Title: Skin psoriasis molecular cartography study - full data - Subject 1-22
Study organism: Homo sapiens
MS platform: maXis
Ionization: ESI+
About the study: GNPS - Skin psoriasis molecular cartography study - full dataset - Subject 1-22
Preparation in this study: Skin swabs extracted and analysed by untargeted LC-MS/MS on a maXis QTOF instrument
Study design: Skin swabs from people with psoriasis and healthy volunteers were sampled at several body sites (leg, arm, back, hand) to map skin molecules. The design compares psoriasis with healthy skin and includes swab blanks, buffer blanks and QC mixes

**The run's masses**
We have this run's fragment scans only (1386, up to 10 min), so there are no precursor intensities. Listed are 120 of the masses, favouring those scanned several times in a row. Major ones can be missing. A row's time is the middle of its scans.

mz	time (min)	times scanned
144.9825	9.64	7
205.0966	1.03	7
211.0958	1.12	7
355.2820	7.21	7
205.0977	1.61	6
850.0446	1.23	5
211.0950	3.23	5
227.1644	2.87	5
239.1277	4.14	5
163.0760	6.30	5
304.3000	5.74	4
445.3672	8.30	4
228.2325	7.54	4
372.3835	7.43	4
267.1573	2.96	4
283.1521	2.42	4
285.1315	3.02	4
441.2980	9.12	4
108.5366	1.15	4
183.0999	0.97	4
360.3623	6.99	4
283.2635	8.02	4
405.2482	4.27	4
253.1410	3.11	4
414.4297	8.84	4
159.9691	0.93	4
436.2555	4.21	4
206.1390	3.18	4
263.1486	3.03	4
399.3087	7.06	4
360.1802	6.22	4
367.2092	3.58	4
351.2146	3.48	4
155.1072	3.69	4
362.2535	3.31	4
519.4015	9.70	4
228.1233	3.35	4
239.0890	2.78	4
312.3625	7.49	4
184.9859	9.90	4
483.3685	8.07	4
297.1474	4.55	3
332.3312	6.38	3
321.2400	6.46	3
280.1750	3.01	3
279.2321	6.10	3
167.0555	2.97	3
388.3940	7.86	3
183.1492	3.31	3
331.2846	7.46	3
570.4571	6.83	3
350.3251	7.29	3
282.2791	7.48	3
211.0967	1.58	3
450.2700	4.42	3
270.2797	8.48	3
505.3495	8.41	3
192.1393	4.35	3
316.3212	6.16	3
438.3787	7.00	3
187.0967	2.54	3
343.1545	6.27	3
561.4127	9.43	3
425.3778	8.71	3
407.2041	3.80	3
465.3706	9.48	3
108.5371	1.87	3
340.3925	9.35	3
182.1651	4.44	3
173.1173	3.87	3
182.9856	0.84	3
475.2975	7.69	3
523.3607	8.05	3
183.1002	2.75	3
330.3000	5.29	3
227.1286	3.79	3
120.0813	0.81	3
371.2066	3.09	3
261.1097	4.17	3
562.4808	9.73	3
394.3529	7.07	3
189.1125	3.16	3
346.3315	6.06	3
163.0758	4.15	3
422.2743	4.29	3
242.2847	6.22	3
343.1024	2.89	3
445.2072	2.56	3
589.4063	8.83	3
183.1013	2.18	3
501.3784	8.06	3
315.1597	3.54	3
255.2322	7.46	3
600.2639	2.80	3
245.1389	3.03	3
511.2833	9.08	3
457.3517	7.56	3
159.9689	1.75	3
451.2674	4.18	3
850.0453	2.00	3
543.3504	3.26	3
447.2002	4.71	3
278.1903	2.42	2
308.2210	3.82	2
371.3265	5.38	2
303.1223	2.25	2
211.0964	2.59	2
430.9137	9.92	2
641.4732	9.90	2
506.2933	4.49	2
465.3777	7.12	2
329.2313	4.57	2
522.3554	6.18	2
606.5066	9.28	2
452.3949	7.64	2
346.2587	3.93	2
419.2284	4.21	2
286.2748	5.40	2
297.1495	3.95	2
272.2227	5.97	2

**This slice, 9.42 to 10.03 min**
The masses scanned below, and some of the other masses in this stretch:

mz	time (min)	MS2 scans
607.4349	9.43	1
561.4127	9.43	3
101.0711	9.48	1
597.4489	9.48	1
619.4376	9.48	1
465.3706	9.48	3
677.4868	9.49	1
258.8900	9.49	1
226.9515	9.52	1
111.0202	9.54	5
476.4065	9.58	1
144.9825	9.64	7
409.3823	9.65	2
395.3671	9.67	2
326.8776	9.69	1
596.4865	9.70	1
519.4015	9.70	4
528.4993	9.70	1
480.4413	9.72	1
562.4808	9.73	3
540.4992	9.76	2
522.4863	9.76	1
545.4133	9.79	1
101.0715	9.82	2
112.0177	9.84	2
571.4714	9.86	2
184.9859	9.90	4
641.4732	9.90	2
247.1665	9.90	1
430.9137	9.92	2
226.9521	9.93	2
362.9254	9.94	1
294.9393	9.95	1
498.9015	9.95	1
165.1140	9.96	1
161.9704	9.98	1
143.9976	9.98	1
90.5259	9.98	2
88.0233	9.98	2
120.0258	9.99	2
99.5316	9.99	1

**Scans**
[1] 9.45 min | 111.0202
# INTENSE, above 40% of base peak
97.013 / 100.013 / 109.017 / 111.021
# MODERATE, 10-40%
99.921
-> Best ion formula, uncertain: C2H8O3P+. This scan alone may not settle the call.

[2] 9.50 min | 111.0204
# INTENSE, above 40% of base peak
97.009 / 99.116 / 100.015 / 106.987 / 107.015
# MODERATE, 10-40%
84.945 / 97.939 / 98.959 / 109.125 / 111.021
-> Best ion formula, uncertain: C2H8O3P+. Much of the strong signal is not assigned to this ion.

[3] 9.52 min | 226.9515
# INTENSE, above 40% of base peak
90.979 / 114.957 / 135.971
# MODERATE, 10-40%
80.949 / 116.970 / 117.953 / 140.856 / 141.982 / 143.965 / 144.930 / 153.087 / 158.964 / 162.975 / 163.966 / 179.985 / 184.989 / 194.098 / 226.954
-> Reads as salt cluster ion. This scan alone may not settle the call. (p = 0.78)

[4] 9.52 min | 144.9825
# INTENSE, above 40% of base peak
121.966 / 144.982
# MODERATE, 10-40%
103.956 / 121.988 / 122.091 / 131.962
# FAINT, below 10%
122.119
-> Reads as inorganic or metal-containing ion. (p = 0.80)

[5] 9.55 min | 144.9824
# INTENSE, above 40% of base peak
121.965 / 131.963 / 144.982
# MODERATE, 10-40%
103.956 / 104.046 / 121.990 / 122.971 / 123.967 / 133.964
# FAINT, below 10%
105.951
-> Reads as inorganic or metal-containing ion. (p = 0.80)

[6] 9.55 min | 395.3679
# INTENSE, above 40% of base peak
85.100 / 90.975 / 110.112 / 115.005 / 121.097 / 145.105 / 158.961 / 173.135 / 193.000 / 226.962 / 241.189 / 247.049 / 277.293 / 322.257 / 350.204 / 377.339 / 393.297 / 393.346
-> Fragments with one fitting formula: 85.100 C6H13+.

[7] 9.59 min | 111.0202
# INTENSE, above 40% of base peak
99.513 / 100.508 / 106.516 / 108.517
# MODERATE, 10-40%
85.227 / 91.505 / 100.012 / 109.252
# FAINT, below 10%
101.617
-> Best ion formula, uncertain: C2H8O3P+. This scan alone may not settle the call. Much of the strong signal is not assigned to this ion.

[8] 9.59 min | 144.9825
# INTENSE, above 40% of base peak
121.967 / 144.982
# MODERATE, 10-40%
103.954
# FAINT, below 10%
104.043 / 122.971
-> Best ion formula, uncertain: C5H2N2NaS+. This scan alone may not settle the call. Much of the strong signal is not assigned to this ion.

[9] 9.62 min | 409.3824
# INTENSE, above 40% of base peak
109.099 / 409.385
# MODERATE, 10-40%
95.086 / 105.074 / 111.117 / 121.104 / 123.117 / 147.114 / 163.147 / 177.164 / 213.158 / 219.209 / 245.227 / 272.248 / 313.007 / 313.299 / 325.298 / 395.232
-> Best ion formula, uncertain: C30H49+. Much of the strong signal is not assigned to this ion.

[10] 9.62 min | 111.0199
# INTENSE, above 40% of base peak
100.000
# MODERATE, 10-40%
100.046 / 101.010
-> Best ion formula, uncertain: C2H8O3P+. This scan alone may not settle the call.

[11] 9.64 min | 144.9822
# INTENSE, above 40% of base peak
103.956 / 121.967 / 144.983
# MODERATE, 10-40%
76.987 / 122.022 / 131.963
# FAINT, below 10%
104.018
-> Reads as inorganic or metal-containing ion. (p = 0.80)

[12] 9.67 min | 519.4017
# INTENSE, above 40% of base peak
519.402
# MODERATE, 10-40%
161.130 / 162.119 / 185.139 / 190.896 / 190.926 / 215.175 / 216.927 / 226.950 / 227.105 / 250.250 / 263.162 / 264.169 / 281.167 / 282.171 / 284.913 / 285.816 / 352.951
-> Best ion formula, uncertain: C32H55O5+. This scan alone may not settle the call. Much of the strong signal is not assigned to this ion.

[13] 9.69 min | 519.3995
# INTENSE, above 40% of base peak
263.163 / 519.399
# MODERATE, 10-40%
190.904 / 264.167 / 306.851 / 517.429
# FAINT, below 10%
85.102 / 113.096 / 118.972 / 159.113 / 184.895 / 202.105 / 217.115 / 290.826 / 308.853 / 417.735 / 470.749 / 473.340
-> Best ion formula, uncertain: C32H55O5+. This scan alone may not settle the call.

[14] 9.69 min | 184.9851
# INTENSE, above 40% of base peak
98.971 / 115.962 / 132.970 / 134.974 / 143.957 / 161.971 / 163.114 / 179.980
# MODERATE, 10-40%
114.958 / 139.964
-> Reads as inorganic or metal-containing ion. This scan alone may not settle the call. (p = 0.75)

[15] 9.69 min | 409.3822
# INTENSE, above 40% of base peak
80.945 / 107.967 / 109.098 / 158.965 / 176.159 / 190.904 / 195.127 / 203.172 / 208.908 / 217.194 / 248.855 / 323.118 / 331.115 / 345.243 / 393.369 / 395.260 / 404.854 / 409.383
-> Best ion formula, uncertain: C30H49+. This scan alone may not settle the call. Much of the strong signal is not assigned to this ion.

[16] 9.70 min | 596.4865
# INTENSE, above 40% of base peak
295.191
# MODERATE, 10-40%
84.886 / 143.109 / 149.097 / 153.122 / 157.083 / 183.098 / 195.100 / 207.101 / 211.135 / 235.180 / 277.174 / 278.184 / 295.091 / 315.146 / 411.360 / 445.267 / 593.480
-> Best ion formula, uncertain: C33H67NNaO6+. Another ion of the same compound would help confirm this.

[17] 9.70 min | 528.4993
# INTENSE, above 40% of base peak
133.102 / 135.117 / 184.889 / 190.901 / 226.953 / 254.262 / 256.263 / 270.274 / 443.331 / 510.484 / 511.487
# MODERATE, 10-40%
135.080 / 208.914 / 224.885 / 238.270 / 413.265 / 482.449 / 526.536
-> Best ion formula, uncertain: C32H66NO4+. Much of the strong signal is not assigned to this ion.

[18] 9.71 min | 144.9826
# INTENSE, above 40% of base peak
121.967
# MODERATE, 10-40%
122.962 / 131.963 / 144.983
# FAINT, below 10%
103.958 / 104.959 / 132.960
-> Reads as inorganic or metal-containing ion. (p = 0.80)

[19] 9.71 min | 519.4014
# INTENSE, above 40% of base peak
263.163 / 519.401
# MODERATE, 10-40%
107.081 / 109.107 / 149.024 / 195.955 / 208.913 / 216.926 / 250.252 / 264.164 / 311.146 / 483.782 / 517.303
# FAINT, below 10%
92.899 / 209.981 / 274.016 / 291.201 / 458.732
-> Best ion formula, uncertain: C32H55O5+. This scan alone may not settle the call.

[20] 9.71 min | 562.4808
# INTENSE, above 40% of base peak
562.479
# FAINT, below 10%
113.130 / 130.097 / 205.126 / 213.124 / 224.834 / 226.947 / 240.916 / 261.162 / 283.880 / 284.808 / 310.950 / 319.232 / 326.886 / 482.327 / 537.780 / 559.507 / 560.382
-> The ion is C33H65NNaO4+. Another ion of the same compound would help confirm this.

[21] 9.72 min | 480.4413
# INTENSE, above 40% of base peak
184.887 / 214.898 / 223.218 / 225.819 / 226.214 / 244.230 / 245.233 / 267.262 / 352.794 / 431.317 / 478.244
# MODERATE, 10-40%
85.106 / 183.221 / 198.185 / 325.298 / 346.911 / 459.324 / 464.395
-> Best ion formula, uncertain: C30H58NO3+. Much of the strong signal is not assigned to this ion.

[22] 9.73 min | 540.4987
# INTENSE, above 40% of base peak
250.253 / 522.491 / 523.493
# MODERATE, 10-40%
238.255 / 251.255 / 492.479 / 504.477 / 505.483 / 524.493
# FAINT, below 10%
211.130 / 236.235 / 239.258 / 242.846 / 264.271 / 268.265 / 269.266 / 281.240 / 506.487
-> The ion is C33H66NO4+. (p = 1.00).
Fragment ions:
  250.253 = C17H32N+
  268.265 = C17H34NO+
  492.479 = C32H62NO2+ (loss of CH4O2)
  504.477 = C33H62NO2+ (loss of 2 H2O)
  522.491 = C33H64NO3+ (loss of H2O)

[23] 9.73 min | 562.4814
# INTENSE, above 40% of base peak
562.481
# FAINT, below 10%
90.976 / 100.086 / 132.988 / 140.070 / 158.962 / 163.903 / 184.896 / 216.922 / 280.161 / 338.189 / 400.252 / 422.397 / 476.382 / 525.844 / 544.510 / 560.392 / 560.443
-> The ion is C33H65NNaO4+. Another ion of the same compound would help confirm this.

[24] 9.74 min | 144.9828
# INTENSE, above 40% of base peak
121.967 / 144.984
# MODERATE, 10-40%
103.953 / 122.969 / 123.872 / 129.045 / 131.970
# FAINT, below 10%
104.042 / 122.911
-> The ion is C5H2N2NaS+. This scan alone may not settle the call. Much of the strong signal is not assigned to this ion.

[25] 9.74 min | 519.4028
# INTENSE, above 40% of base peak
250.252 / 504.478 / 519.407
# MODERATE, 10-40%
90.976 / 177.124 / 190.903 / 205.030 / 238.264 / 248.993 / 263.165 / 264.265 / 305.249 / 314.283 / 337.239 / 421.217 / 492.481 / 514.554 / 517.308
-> Best ion formula, uncertain: C32H55O5+. This scan alone may not settle the call. Much of the strong signal is not assigned to this ion.

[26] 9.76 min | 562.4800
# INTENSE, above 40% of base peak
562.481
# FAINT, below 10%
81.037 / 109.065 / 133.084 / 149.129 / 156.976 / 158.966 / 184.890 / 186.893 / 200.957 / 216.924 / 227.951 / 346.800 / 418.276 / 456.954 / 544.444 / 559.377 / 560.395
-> Best ion formula, uncertain: C33H65NNaO4+. Another ion of the same compound would help confirm this.

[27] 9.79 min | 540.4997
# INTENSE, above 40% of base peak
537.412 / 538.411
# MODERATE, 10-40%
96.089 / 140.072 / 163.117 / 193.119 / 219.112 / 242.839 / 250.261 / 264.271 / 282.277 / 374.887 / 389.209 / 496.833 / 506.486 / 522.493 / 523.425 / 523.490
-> Best ion formula, uncertain: C33H66NO4+. Much of the strong signal is not assigned to this ion.

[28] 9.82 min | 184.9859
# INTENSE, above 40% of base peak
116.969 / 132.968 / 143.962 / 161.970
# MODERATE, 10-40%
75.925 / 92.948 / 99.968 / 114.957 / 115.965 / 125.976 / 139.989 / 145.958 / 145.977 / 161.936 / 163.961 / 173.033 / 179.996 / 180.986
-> Reads as inorganic or metal-containing ion. This scan alone may not settle the call. (p = 0.78)

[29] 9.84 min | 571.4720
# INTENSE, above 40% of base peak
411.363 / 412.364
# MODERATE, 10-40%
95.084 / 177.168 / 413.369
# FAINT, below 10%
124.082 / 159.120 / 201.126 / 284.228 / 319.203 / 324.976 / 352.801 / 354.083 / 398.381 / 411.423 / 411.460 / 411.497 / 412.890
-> Best ion formula, uncertain: C37H63O4+. This scan alone may not settle the call. (p = 0.77).
Fragment ions:
  95.084 = C7H11+
  201.126 = C14H17O+
  411.363 = C29H47O+ (loss of C8H16O3)

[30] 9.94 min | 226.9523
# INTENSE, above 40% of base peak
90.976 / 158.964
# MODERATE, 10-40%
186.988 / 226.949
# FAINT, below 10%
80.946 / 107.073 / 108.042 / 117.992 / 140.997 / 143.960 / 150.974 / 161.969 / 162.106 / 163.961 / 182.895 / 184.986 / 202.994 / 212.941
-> Reads as salt cluster ion. This scan alone may not settle the call. (p = 0.95)

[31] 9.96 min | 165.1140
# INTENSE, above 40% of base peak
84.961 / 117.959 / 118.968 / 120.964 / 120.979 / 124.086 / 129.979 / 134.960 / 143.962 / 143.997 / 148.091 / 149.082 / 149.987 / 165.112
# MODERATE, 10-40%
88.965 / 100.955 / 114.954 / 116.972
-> Best ion formula, uncertain: C8H13N4+. This scan alone may not settle the call. Much of the strong signal is not assigned to this ion.

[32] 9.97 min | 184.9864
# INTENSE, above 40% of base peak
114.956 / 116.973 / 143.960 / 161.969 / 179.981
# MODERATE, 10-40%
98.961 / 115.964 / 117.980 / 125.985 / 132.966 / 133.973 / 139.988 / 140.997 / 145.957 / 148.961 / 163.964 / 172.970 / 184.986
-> Reads as inorganic or metal-containing ion. (p = 0.80)

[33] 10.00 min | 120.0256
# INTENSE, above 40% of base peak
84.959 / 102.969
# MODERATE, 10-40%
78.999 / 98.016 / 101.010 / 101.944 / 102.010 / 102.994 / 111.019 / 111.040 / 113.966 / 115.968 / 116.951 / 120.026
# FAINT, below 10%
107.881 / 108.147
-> Reads as inorganic or metal-containing ion. This scan alone may not settle the call. (p = 0.72)

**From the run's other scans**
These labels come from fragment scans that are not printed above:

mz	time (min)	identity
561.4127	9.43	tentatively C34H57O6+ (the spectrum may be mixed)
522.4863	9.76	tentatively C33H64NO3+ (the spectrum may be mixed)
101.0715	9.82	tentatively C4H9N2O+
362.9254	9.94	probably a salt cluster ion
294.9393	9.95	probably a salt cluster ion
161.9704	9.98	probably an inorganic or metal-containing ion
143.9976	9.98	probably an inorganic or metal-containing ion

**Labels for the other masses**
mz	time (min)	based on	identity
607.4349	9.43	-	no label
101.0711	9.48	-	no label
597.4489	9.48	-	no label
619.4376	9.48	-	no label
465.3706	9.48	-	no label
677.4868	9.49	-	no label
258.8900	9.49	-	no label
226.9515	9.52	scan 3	probably a salt cluster ion
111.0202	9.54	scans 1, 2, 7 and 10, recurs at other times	tentatively C2H8O3P+ (perhaps background, or a peak's tail)
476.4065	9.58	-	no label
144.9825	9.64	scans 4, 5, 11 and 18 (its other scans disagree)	probably an inorganic or metal-containing ion
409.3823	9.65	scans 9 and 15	tentatively C30H49+ (the spectrum may be mixed)
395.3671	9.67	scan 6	no label
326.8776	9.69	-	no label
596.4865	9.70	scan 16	tentatively C33H67NNaO6+
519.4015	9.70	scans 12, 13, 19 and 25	tentatively C32H55O5+ (the spectrum may be mixed)
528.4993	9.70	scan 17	tentatively C32H66NO4+ (the spectrum may be mixed)
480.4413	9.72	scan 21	tentatively C30H58NO3+ (the spectrum may be mixed)
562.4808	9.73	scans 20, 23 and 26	probably C33H65NNaO4+
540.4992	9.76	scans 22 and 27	C33H66NO4+
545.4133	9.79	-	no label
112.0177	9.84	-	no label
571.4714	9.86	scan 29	tentatively C37H63O4+
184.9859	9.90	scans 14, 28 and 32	probably an inorganic or metal-containing ion
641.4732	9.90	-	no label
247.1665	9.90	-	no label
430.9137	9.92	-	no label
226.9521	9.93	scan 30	probably a salt cluster ion
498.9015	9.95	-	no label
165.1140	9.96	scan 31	tentatively C8H13N4+ (the spectrum may be mixed)
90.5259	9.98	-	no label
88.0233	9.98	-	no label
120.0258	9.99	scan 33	probably an inorganic or metal-containing ion
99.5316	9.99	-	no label